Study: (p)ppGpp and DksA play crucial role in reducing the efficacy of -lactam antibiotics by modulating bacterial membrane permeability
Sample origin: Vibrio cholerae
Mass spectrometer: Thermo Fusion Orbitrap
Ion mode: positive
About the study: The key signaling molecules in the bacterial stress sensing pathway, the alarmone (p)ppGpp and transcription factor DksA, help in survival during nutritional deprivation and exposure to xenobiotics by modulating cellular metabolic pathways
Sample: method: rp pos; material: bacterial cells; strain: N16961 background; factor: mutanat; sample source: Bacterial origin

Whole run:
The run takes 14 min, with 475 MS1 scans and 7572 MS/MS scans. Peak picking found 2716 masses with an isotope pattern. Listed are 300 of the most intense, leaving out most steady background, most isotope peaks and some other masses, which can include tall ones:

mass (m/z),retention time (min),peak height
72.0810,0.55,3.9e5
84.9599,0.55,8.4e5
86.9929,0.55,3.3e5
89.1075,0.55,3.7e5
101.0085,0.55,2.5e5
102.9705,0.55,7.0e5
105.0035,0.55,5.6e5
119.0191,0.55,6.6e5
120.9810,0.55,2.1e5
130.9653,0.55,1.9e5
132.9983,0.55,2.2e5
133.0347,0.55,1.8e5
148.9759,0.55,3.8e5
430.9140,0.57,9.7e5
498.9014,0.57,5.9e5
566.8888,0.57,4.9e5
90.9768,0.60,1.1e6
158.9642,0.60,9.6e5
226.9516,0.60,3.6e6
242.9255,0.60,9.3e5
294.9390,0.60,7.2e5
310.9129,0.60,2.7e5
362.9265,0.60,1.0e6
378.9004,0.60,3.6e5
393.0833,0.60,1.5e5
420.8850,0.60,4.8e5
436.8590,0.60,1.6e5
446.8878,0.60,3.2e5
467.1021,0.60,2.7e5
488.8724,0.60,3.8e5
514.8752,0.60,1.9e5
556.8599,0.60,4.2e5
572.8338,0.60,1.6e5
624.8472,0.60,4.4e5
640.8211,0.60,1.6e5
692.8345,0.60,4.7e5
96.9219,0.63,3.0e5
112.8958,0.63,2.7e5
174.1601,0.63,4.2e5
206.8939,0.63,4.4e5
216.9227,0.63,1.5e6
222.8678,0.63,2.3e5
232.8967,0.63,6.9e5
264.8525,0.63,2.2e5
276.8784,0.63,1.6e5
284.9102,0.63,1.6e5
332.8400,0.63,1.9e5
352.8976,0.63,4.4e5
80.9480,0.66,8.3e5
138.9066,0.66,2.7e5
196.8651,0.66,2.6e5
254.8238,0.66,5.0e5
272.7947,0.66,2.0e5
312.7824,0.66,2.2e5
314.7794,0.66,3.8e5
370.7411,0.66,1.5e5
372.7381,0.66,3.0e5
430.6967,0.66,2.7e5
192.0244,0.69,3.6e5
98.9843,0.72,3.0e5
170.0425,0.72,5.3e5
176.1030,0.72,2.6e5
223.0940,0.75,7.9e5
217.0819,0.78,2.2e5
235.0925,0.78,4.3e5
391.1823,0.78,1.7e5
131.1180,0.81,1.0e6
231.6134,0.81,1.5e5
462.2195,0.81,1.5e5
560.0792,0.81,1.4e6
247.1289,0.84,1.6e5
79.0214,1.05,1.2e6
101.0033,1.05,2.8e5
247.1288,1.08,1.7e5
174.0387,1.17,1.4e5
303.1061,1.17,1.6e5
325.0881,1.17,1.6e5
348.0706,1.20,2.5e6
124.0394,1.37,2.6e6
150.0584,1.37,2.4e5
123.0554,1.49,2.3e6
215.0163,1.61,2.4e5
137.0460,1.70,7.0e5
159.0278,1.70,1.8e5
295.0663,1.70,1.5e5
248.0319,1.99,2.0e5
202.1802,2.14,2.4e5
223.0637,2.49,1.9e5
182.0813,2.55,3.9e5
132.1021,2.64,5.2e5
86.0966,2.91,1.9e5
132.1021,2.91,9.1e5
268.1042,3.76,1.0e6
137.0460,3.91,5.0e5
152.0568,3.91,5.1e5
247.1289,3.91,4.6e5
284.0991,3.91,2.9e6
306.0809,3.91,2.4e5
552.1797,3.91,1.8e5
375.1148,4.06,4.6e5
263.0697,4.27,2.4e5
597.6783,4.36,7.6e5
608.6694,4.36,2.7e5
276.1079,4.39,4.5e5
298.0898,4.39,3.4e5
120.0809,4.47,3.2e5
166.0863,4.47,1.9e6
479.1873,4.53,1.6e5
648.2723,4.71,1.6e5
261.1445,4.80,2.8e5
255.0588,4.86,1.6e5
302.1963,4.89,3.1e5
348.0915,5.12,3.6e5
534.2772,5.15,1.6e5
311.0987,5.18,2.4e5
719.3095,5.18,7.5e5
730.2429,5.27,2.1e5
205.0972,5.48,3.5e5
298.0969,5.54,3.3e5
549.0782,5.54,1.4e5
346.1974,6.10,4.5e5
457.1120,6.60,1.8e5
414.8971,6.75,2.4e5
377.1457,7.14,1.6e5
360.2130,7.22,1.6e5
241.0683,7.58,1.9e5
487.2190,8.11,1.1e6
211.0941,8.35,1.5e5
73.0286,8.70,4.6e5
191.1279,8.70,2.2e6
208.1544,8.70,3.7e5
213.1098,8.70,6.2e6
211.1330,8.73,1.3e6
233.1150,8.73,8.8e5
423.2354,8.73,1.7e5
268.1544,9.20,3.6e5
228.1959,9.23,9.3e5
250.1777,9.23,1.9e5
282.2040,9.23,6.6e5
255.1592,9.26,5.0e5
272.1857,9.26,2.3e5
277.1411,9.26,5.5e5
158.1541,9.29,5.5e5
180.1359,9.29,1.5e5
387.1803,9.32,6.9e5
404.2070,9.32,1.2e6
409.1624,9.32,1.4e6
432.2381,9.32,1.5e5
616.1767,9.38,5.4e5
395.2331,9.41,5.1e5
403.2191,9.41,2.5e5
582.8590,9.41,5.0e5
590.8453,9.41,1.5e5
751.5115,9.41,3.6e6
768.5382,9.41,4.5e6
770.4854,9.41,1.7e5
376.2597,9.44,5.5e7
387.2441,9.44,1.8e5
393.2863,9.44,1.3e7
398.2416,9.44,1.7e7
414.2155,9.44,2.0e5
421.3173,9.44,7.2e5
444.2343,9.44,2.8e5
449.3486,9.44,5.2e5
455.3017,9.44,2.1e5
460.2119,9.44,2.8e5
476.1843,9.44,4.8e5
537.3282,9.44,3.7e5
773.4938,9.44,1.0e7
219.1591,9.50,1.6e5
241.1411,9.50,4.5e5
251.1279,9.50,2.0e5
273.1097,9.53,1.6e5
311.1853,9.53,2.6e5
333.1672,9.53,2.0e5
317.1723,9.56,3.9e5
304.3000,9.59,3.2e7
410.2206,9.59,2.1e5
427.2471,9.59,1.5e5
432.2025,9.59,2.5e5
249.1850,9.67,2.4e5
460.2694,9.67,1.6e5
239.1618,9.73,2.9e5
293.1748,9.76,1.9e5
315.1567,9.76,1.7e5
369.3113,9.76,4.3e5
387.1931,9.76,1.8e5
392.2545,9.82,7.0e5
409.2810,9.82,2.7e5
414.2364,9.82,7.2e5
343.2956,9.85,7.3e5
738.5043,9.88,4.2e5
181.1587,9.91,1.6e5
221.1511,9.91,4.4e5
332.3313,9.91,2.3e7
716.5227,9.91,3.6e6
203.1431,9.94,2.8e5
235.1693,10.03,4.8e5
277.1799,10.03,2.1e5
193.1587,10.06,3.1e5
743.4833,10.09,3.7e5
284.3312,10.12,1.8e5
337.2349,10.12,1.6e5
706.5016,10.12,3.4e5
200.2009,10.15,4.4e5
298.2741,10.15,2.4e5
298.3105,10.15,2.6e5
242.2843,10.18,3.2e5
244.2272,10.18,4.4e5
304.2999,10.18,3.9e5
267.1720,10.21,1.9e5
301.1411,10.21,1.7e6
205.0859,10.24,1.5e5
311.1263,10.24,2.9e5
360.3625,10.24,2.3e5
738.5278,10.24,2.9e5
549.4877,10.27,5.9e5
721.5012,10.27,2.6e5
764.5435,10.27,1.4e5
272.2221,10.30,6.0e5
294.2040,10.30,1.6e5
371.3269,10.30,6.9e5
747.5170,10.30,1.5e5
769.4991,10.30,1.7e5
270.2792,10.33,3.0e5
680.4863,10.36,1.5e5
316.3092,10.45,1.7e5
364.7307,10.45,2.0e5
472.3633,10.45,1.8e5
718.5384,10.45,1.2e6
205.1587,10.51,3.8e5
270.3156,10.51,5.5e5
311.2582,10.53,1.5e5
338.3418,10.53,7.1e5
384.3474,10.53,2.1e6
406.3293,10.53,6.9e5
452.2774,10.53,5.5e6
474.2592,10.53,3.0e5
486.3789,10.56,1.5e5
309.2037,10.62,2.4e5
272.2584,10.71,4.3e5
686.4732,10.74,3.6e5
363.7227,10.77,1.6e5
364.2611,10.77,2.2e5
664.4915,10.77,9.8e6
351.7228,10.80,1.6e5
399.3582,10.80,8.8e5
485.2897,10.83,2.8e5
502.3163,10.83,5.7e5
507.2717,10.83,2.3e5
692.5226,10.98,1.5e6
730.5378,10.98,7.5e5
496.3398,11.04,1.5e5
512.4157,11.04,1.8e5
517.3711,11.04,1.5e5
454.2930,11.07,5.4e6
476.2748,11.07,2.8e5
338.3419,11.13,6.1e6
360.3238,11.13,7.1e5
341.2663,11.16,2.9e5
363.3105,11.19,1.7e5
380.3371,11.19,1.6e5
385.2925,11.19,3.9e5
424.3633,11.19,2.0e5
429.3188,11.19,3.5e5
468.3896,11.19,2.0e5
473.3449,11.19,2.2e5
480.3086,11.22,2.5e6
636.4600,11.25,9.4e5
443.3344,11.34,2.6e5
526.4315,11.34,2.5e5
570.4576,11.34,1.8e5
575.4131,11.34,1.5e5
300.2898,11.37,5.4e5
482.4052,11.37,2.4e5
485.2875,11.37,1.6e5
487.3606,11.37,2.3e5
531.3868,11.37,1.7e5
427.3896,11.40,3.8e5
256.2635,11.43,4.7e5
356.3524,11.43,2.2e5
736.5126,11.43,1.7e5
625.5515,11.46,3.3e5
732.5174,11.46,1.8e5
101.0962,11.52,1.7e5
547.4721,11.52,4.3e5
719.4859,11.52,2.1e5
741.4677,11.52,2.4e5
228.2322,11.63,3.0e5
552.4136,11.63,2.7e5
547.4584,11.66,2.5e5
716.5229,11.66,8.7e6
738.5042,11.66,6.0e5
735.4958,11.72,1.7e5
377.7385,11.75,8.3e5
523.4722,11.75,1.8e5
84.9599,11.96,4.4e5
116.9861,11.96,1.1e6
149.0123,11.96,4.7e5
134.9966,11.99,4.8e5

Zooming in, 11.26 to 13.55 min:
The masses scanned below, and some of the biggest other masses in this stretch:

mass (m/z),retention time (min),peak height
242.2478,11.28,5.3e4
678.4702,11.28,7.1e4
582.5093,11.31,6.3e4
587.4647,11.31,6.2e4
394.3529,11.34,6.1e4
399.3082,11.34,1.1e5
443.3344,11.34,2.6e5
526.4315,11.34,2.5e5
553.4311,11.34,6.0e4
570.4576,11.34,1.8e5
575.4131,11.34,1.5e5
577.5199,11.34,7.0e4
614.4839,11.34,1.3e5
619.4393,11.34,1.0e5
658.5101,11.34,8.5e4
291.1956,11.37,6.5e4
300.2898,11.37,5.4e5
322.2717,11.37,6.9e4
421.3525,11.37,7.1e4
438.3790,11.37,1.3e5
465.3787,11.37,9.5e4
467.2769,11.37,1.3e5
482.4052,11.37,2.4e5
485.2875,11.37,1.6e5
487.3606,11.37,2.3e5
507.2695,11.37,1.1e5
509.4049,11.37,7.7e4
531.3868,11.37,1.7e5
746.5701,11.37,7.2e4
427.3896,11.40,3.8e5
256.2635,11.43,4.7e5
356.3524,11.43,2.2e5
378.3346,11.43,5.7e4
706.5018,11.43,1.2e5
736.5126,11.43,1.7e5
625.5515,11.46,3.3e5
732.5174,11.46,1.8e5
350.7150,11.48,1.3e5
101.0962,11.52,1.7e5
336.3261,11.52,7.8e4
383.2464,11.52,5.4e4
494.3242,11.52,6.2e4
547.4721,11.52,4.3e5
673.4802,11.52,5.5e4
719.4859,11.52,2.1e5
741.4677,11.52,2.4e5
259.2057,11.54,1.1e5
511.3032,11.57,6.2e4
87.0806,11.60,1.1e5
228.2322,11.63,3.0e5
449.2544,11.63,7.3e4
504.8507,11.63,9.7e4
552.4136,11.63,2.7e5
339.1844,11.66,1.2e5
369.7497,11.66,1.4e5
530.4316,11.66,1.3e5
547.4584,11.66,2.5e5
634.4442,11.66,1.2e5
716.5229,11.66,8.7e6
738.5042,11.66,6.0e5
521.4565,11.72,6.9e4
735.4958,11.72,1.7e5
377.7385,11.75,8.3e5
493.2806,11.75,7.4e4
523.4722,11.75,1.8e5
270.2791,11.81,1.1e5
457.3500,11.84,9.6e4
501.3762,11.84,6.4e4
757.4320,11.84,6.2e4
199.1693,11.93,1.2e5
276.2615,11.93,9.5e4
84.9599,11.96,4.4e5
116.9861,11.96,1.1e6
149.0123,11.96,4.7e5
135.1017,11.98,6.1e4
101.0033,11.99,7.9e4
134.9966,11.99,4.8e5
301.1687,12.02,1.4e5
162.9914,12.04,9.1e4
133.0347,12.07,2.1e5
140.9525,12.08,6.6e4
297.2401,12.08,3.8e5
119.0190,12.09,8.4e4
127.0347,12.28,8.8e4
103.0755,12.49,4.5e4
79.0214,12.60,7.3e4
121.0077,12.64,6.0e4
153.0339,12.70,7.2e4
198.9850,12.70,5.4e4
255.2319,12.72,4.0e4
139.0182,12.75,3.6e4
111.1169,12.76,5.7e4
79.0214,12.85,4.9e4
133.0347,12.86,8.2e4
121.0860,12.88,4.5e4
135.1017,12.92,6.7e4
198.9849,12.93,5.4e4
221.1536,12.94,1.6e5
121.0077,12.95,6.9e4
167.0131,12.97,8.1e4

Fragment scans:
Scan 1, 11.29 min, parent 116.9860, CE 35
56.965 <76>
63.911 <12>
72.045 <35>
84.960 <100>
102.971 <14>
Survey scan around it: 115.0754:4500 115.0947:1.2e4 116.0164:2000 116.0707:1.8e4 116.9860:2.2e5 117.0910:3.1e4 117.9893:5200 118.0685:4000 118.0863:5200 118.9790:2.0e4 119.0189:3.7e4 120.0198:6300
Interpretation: Likely inorganic or metal-containing ion.

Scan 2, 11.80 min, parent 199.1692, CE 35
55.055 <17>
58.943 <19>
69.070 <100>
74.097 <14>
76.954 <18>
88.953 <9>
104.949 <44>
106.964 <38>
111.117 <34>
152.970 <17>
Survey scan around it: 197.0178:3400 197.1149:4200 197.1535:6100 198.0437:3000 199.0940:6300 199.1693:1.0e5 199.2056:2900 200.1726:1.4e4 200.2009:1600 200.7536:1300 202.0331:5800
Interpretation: The ion is C12H23O2+.
Peak formulas, by exact mass: 55.055: C4H7+; 69.070: C5H9+; 111.117: C8H15+

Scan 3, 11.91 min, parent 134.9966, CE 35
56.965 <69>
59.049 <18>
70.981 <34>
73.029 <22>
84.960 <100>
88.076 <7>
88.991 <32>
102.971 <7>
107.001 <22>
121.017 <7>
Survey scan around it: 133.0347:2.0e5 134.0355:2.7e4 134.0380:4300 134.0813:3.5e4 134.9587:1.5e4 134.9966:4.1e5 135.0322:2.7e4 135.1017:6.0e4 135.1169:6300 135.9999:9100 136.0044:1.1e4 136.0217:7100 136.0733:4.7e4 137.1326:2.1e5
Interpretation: Likely metal adduct ion.

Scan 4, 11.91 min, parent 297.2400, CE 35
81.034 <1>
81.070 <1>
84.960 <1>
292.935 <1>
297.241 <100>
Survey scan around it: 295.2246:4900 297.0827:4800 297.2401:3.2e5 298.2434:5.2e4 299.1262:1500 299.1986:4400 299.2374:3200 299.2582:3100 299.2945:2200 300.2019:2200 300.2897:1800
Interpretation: The ion is C16H34NaO3+. Another ion of the same compound would help confirm this.

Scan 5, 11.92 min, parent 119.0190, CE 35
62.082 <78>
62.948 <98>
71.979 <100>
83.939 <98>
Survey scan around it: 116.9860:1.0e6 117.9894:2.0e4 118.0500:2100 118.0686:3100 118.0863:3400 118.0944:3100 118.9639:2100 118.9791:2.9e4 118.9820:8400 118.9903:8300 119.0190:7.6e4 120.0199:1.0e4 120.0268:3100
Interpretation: Likely inorganic or metal-containing ion.

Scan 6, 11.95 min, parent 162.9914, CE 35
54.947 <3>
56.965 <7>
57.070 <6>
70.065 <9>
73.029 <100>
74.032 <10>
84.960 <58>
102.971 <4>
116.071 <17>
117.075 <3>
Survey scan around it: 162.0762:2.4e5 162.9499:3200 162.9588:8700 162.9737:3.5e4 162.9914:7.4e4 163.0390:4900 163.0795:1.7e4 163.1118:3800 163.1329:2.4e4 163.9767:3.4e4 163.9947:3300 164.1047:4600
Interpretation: Unassigned. The spectrum may be mixed.

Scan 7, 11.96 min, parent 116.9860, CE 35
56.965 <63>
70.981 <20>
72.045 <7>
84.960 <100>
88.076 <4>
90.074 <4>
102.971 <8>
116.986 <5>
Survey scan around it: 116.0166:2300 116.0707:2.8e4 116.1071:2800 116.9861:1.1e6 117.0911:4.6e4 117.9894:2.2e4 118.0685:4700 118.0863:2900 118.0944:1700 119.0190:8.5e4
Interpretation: Likely inorganic or metal-containing ion.

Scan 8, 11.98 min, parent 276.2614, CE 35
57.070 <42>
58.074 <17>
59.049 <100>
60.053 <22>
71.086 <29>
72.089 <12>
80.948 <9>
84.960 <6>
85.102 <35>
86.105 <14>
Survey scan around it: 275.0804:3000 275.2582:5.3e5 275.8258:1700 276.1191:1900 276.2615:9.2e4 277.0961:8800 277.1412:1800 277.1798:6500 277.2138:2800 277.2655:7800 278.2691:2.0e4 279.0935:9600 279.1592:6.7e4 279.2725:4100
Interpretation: C16H35O3+; most likely C16H34O3 as [M+H]+. No structure assigned. The selected precursor is its M+1 isotope peak.

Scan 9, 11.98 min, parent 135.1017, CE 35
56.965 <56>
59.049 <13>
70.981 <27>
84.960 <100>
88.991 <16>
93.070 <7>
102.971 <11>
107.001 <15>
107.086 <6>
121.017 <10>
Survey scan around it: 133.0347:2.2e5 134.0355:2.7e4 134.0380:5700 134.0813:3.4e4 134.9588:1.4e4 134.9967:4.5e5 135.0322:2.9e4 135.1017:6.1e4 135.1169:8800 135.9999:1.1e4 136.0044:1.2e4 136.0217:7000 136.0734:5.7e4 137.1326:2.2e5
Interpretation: Best ion formula, uncertain: C6H15O3+. Much of the strong signal is not assigned to this ion. The spectrum may be mixed.

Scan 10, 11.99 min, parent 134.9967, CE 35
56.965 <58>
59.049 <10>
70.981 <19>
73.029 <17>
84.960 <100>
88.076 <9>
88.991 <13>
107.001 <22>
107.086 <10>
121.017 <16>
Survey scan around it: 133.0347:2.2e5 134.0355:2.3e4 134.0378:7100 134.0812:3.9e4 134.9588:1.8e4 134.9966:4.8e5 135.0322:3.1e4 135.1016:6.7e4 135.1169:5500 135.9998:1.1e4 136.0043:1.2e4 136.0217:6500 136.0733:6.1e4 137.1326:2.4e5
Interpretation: Likely metal adduct ion.

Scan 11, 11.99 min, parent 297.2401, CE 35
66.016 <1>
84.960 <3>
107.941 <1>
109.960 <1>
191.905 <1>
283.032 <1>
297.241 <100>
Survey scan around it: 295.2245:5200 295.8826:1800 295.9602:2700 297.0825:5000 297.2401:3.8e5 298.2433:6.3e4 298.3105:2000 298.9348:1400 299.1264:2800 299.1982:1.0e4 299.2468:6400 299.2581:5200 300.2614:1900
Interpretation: The ion is C16H34NaO3+. Another ion of the same compound would help confirm this.

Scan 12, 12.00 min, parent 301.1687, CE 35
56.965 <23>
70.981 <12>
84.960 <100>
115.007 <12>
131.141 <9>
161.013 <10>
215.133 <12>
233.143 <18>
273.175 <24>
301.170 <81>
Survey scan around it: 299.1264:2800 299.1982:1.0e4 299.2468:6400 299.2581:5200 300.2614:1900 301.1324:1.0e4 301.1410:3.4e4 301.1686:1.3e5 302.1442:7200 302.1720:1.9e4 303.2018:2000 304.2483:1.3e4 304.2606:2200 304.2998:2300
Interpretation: Reads as calcium adduct ion (CaC14H29O4+).

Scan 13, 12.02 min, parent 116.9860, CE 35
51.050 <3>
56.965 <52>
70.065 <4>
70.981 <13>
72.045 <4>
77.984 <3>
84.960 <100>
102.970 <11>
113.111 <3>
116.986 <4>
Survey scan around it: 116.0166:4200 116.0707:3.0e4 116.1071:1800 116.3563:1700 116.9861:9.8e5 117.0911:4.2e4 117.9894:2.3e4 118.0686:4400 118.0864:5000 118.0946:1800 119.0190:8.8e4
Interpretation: Likely inorganic or metal-containing ion.

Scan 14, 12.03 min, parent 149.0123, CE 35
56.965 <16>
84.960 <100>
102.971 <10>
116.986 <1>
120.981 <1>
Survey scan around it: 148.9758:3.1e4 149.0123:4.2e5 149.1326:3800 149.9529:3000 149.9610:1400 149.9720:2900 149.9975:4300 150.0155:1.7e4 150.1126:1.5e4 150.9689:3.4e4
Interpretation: Reads as calcium adduct ion (CaC3H9O4+).

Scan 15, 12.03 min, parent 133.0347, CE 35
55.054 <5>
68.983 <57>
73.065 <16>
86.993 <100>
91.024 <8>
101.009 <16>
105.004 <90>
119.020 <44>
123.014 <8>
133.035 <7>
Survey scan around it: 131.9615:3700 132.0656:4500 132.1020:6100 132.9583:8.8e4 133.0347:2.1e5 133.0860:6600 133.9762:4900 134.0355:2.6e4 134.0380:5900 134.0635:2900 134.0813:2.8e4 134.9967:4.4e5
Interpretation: Reads as magnesium adduct ion (MgC3H9O4+).

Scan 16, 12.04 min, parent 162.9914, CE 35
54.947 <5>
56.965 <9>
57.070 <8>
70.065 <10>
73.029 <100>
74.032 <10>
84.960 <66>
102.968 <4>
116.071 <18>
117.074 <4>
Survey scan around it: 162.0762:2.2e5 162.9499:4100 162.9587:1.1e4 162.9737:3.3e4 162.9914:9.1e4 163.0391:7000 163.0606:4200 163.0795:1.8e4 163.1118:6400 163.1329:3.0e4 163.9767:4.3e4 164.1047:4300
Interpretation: No annotation. The spectrum may be mixed.

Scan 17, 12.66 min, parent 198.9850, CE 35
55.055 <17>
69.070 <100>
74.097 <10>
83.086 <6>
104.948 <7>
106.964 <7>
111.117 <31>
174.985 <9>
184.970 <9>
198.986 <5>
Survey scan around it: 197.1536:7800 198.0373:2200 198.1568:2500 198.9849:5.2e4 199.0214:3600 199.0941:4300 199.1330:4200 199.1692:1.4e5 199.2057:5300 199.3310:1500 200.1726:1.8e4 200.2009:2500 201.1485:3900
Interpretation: Not annotated. The spectrum may be mixed.

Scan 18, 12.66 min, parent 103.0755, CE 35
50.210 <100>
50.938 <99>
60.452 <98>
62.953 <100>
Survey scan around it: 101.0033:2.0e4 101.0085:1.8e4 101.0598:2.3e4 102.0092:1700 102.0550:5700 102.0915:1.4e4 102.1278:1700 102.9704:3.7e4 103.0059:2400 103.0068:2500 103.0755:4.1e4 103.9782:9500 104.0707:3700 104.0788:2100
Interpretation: Best ion formula, uncertain: C5H11O2+. This scan alone may not settle the call. Much of the strong signal is not assigned to this ion. The spectrum may be mixed.

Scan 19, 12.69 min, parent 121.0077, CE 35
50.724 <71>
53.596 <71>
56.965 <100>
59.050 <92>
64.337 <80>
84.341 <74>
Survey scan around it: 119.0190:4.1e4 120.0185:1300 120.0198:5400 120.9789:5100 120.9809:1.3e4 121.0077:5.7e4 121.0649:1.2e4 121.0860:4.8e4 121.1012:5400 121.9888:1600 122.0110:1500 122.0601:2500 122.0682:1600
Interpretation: Likely inorganic or metal-containing ion. This scan alone may not settle the call. The spectrum may be mixed.

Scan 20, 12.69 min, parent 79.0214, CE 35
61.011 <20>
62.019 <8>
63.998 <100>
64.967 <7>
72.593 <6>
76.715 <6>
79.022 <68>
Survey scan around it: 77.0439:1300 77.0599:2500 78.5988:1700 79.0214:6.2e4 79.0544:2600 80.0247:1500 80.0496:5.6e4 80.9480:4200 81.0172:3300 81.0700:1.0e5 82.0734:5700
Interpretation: Best structure, with high confidence: Dimethyl sulfoxide, C[S+](C)[O-] (C2H6OS, [M+H]+).
Peak formulas, by exact mass: 61.011: C2H5S+; 79.022: C2H7OS+ (precursor)
Structure candidates for C2H6OS [M+H]+, most likely first: Dimethyl sulfoxide, C[S+](C)[O-]: 0.90; not listed: 0.10

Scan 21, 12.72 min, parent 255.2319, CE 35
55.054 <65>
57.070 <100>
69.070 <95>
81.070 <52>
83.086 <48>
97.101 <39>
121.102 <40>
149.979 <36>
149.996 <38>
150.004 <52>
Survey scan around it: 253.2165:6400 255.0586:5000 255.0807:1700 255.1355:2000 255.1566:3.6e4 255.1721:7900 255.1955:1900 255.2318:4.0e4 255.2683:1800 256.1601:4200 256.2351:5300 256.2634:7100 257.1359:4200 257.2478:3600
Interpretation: C16H31O2+; most likely C16H30O2 as [M+H]+. No structure assigned. The spectrum may be mixed.
Peak formulas, by exact mass: 55.054: C4H7+; 57.070: C4H9+; 69.070: C5H9+; 81.070: C6H9+; 83.086: C6H11+; 97.101: C7H13+; 121.102: C9H13+

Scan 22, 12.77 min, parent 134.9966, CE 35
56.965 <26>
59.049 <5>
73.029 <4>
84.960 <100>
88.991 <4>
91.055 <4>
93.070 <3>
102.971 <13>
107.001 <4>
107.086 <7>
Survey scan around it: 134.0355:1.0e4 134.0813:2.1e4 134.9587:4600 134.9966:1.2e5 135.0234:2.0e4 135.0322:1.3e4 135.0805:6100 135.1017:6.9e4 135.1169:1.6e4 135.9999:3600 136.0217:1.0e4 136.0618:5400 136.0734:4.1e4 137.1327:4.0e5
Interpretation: Reads as calcium adduct ion (CaC2H7O4+). The spectrum may be mixed.

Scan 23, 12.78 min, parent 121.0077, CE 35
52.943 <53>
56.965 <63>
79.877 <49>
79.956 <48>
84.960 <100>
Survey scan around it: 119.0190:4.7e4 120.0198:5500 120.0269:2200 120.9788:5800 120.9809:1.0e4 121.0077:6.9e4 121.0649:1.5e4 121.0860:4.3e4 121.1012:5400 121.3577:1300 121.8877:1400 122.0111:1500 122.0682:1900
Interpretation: Likely inorganic or metal-containing ion. The spectrum may be mixed.

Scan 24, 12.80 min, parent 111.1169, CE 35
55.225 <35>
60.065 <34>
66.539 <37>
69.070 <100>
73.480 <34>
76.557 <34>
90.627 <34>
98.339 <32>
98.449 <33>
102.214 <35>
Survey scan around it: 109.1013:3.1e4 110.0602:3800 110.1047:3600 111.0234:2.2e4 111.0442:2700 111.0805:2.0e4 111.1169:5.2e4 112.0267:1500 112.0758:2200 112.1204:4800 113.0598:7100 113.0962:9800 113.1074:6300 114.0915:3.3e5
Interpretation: The ion is C8H15+. This scan alone may not settle the call. Much of the strong signal is not assigned to this ion.

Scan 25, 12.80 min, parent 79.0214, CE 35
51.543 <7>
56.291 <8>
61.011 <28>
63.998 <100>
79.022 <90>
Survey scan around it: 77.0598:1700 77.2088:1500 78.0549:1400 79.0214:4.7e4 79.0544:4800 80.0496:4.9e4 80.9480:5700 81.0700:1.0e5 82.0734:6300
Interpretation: Best structure, with high confidence: Dimethyl sulfoxide, C[S+](C)[O-] (C2H6OS, [M+H]+).
Peak formulas, by exact mass: 61.011: C2H5S+; 79.022: C2H7OS+ (precursor)
Structure candidates for C2H6OS [M+H]+, most likely first: Dimethyl sulfoxide, C[S+](C)[O-]: 0.90; not listed: 0.10

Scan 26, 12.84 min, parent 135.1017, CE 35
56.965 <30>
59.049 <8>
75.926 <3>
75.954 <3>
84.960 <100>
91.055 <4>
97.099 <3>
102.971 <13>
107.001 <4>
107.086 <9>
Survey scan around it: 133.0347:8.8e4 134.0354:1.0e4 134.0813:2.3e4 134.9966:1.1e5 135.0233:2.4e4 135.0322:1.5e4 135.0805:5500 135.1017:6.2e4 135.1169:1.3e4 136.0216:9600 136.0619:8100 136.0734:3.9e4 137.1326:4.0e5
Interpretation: Best ion formula, uncertain: C6H15O3+. Much of the strong signal is not assigned to this ion. The spectrum may be mixed.

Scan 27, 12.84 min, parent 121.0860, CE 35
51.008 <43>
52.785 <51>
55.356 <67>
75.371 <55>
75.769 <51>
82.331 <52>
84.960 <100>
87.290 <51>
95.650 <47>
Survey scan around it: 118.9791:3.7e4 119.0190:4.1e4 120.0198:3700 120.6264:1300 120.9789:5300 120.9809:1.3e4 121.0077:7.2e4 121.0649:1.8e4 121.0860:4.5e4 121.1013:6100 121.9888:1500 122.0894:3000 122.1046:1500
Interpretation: Best ion formula, uncertain: C5H13O3+. This scan alone may not settle the call. Much of the strong signal is not assigned to this ion. The spectrum may be mixed.

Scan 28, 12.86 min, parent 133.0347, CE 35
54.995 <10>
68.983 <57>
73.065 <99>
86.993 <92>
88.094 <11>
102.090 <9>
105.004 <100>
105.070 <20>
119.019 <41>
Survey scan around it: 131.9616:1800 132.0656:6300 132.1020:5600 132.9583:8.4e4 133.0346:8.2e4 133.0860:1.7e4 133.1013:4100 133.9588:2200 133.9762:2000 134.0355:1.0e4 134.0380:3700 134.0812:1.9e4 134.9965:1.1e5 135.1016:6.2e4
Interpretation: Reads as magnesium adduct ion (MgC3H9O4+). The spectrum may be mixed.

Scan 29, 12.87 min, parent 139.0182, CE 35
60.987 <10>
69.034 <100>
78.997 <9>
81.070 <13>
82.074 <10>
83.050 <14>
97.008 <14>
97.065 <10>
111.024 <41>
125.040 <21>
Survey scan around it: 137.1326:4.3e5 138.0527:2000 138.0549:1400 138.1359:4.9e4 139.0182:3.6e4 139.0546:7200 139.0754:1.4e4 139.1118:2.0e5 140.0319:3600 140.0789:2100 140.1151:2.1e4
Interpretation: Mass differences fit CO to 111.024. The spectrum may be mixed.

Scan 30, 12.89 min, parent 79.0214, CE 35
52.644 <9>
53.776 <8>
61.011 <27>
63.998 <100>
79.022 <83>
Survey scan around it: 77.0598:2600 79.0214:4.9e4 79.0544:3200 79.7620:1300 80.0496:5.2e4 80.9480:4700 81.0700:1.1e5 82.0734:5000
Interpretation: Best structure, with high confidence: Dimethyl sulfoxide, C[S+](C)[O-] (C2H6OS, [M+H]+).
Peak formulas, by exact mass: 61.011: C2H5S+; 79.022: C2H7OS+ (precursor)
Structure candidates for C2H6OS [M+H]+, most likely first: Dimethyl sulfoxide, C[S+](C)[O-]: 0.90; not listed: 0.10

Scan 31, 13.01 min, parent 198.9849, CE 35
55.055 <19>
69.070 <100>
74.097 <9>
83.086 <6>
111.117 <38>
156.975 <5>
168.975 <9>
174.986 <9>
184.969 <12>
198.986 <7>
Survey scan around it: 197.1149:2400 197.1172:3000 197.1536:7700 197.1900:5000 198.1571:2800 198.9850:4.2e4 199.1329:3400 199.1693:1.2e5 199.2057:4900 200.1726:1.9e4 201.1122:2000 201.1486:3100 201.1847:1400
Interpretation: Unknown. The spectrum may be mixed.

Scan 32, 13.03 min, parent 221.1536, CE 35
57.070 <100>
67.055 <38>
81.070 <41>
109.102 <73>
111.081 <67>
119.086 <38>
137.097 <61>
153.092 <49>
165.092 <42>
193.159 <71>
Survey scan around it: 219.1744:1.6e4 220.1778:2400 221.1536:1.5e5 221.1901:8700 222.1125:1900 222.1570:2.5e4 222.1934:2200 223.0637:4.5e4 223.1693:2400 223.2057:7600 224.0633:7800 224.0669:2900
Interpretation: The ion is C14H21O2+.
Peak formulas, by exact mass: 57.070: C4H9+; 67.055: C5H7+; 81.070: C6H9+; 109.102: C8H13+; 111.081: C7H11O+; 119.086: C9H11+; 137.097: C9H13O+; 153.092: C9H13O2+; 165.092: C10H13O2+; 193.159: C13H21O+

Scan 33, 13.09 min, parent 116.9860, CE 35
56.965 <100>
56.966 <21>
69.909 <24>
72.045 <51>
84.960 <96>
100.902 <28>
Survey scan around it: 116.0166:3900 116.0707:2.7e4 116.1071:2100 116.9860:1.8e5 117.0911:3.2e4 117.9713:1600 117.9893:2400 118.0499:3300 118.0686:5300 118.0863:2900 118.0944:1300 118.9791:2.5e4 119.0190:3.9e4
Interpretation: Likely inorganic or metal-containing ion. This scan alone may not settle the call.

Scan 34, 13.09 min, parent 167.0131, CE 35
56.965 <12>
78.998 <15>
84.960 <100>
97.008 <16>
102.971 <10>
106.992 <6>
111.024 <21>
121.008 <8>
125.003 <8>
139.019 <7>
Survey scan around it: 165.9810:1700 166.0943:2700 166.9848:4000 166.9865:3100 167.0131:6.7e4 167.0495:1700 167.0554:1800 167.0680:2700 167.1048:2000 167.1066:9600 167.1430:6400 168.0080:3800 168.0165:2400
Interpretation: Reads as calcium adduct ion (CaC5H7N2O2+).

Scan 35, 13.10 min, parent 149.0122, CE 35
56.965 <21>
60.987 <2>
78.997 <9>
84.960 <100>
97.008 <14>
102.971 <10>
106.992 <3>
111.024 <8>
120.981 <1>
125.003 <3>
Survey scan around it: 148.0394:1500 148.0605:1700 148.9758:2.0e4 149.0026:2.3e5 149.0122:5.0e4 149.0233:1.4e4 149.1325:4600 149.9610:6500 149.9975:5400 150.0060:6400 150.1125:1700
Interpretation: Reads as calcium adduct ion (CaC3H9O4+). The spectrum may be mixed.

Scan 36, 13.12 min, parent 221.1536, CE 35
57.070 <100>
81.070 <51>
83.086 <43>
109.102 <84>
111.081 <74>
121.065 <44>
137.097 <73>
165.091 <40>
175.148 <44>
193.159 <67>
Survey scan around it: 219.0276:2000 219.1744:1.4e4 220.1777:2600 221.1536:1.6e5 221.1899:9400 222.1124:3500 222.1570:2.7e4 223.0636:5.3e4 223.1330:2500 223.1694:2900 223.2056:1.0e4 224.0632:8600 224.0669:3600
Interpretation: The ion is C14H21O2+.
Peak formulas, by exact mass: 57.070: C4H9+; 81.070: C6H9+; 83.086: C6H11+; 109.102: C8H13+; 111.081: C7H11O+; 121.065: C8H9O+; 137.097: C9H13O+; 165.091: C10H13O2+; 175.148: C13H19+; 193.159: C13H21O+

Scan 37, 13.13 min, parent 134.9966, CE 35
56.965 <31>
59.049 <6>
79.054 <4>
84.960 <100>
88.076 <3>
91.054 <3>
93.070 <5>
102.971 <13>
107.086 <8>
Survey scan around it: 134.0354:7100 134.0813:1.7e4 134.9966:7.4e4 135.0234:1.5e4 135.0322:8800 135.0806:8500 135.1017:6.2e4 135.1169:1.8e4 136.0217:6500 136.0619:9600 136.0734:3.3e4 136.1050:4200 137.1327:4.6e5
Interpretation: Likely inorganic or metal-containing ion. The spectrum may be mixed.

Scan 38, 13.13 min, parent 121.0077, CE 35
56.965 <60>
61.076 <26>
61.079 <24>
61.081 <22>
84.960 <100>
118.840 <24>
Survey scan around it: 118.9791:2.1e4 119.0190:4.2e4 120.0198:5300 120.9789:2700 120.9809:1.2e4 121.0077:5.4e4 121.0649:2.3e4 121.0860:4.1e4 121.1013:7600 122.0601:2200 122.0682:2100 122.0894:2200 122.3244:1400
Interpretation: Likely inorganic or metal-containing ion. The spectrum may be mixed.

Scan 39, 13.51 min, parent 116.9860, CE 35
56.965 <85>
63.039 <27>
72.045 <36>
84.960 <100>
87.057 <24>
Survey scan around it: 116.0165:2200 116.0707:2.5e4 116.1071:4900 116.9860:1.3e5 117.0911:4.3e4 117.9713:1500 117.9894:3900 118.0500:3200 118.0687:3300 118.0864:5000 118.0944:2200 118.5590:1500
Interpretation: Likely inorganic or metal-containing ion. This scan alone may not settle the call.

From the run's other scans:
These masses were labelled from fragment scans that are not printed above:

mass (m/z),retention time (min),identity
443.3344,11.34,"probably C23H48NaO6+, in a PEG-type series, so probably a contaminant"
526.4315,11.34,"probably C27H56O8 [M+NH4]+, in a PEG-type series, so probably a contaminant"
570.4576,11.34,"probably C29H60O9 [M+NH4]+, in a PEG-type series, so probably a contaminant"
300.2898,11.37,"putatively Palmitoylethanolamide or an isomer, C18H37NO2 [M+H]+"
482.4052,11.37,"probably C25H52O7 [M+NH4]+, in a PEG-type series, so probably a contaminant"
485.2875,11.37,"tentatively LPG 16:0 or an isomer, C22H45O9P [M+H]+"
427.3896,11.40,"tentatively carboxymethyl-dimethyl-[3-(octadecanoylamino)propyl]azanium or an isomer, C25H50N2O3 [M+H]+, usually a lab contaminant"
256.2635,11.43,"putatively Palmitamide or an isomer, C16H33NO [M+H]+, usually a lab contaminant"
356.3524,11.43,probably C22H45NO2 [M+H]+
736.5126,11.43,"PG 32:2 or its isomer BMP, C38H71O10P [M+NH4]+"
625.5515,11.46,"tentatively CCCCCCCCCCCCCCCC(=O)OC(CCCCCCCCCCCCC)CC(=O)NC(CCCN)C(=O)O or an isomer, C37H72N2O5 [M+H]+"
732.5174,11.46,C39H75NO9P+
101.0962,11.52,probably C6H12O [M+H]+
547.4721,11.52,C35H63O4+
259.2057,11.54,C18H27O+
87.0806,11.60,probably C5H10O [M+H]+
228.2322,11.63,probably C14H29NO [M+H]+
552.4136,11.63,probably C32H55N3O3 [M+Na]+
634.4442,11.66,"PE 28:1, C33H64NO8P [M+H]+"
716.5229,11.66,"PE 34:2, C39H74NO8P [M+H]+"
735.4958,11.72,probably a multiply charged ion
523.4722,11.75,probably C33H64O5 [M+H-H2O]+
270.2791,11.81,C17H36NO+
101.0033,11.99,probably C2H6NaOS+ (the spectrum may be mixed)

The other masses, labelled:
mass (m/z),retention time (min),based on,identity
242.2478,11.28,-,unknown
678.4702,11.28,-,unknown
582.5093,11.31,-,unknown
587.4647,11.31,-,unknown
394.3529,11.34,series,"probably an ethoxylated polymer, one of a series 44.026 Da apart in neutral mass"
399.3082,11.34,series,"probably an ethoxylated polymer, one of a series 44.026 Da apart in neutral mass"
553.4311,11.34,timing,"probably [M+H]+ of the molecule that gives 570.4576 (C29H60O9), in a PEG-type series, so probably a contaminant"
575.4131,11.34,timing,"probably [M+Na]+ of the molecule that gives 570.4576 (C29H60O9), in a PEG-type series, so probably a contaminant"
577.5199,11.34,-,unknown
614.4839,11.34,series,"probably an ethoxylated polymer, one of a series 44.026 Da apart in neutral mass"
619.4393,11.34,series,"probably an ethoxylated polymer, one of a series 44.026 Da apart in neutral mass"
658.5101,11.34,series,"probably an ethoxylated polymer, one of a series 44.026 Da apart in neutral mass"
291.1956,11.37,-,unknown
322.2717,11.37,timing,probably [M+Na]+ of the molecule that gives 300.2898 (putatively Palmitoylethanolamide or an isomer)
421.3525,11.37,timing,"probably [M+H]+ of the molecule that gives 443.3344 (C23H48O6), in a PEG-type series, so probably a contaminant"
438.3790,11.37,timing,"probably [M+NH4]+ of the molecule that gives 443.3344 (C23H48O6), in a PEG-type series, so probably a contaminant"
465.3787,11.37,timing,"probably [M+H]+ of the molecule that gives 482.4052 (C25H52O7), in a PEG-type series, so probably a contaminant"
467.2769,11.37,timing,probably [M+H-H2O]+ of the molecule that gives 485.2875 (tentatively LPG 16:0 or an isomer)
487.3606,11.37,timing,"probably [M+Na]+ of the molecule that gives 482.4052 (C25H52O7), in a PEG-type series, so probably a contaminant"
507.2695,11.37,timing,probably [M+Na]+ of the molecule that gives 485.2875 (tentatively LPG 16:0 or an isomer)
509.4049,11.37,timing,"probably [M+H]+ of the molecule that gives 526.4315 (C27H56O8), in a PEG-type series, so probably a contaminant"
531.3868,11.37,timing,"probably [M+Na]+ of the molecule that gives 526.4315 (C27H56O8), in a PEG-type series, so probably a contaminant"
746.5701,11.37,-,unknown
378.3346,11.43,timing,probably [M+Na]+ of the molecule that gives 356.3524 (C22H45NO2)
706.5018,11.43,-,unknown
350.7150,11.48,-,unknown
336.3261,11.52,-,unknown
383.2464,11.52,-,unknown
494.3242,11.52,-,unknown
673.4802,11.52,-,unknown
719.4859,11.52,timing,probably [M+H]+ of the molecule that gives 736.5126 (PG 32:2 or its isomer BMP)
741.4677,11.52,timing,probably [M+Na]+ of the molecule that gives 736.5126 (PG 32:2 or its isomer BMP)
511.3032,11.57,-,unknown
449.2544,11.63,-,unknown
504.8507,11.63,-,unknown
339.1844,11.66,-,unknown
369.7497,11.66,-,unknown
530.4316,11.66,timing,probably [M+H]+ of the molecule that gives 552.4136 (C32H55N3O3)
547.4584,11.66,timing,probably [M+NH4]+ of the molecule that gives 552.4136 (C32H55N3O3)
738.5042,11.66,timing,probably [M+Na]+ of the molecule that gives 716.5229 (PE 34:2)
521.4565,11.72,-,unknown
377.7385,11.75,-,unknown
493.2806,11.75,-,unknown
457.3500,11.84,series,"probably an ethoxylated polymer, one of a series 44.026 Da apart in neutral mass"
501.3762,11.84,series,"probably an ethoxylated polymer, one of a series 44.026 Da apart in neutral mass"
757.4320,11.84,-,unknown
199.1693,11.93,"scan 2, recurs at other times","C12H23O2+ (perhaps background, or a peak's tail)"
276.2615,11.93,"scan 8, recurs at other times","perhaps an isotope peak of C16H35O3+ (perhaps background, or a peak's tail)"
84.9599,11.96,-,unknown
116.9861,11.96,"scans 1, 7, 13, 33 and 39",probably an inorganic or metal-containing ion
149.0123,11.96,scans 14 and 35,probably a calcium adduct ion
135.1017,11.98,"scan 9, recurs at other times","tentatively C6H15O3+ (the spectrum may be mixed) (perhaps background, or a peak's tail)"
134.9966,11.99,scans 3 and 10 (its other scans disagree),probably a metal adduct ion
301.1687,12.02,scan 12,probably a calcium adduct ion
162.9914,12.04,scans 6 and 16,unknown
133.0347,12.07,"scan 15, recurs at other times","probably a magnesium adduct ion (perhaps background, or a peak's tail)"
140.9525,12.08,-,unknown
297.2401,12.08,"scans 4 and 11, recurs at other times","probably C16H34NaO3+ (perhaps background, or a peak's tail)"
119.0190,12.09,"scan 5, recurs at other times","probably an inorganic or metal-containing ion (perhaps background, or a peak's tail)"
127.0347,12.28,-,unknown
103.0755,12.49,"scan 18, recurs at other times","tentatively C5H11O2+ (the spectrum may be mixed) (perhaps background, or a peak's tail)"
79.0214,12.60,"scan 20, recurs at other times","Dimethyl sulfoxide, C2H6OS [M+H]+, usually a lab contaminant (perhaps background, or a peak's tail)"
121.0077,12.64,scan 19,probably an inorganic or metal-containing ion
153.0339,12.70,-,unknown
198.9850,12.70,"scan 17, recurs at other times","unknown (perhaps background, or a peak's tail)"
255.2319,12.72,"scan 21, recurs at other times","probably C16H30O2 [M+H]+ (the spectrum may be mixed) (perhaps background, or a peak's tail)"
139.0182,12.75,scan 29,unknown
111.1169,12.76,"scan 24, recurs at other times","probably C8H15+ (the spectrum may be mixed) (perhaps background, or a peak's tail)"
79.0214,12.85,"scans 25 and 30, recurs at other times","Dimethyl sulfoxide, C2H6OS [M+H]+, usually a lab contaminant (perhaps background, or a peak's tail)"
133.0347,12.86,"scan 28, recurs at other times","probably a magnesium adduct ion (perhaps background, or a peak's tail)"
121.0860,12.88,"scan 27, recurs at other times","tentatively C5H13O3+ (the spectrum may be mixed) (perhaps background, or a peak's tail)"
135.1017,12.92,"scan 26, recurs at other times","tentatively C6H15O3+ (the spectrum may be mixed) (perhaps background, or a peak's tail)"
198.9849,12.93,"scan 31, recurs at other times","unknown (perhaps background, or a peak's tail)"
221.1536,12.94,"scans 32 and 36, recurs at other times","C14H21O2+ (perhaps background, or a peak's tail)"
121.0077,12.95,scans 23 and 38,probably an inorganic or metal-containing ion
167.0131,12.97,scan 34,probably a calcium adduct ion

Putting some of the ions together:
- At 11.34 min, 3 masses probably come from one molecule, C27H56O8, in a PEG-type series, so probably a contaminant: 526.4315 [M+NH4]+, 509.4049 [M+H]+ and 531.3868 [M+Na]+.
- At 11.34 min, 3 masses probably come from one molecule, C29H60O9, in a PEG-type series, so probably a contaminant: 570.4576 [M+NH4]+, 553.4311 [M+H]+ and 575.4131 [M+Na]+.
- At 11.34 min, 3 masses probably come from one molecule, C23H48O6, in a PEG-type series, so probably a contaminant: 443.3344 [M+Na]+, 421.3525 [M+H]+ and 438.3790 [M+NH4]+.
- At 11.37 min, 2 masses probably come from one molecule, putatively Palmitoylethanolamide or an isomer (C18H37NO2): 300.2898 [M+H]+ and 322.2717 [M+Na]+.
- At 11.37 min, 3 masses probably come from one molecule, tentatively LPG 16:0 or an isomer (C22H45O9P): 485.2875 [M+H]+, 507.2695 [M+Na]+ and 467.2769 [M+H-H2O]+.
- At 11.37 min, 3 masses probably come from one molecule, C25H52O7, in a PEG-type series, so probably a contaminant: 482.4052 [M+NH4]+, 465.3787 [M+H]+ and 487.3606 [M+Na]+.
- At 11.43 min, 3 masses probably come from one molecule, PG 32:2 or its isomer BMP (C38H71O10P): 736.5126 [M+NH4]+, 719.4859 [M+H]+ and 741.4677 [M+Na]+.
- At 11.43 min, 2 masses probably come from one molecule, C22H45NO2: 356.3524 [M+H]+ and 378.3346 [M+Na]+.
- At 11.63 min, 3 masses probably come from one molecule, C32H55N3O3: 552.4136 [M+Na]+, 530.4316 [M+H]+ and 547.4584 [M+NH4]+.
- At 11.66 min, 2 masses probably come from one molecule, PE 34:2 (C39H74NO8P): 716.5229 [M+H]+ and 738.5042 [M+Na]+.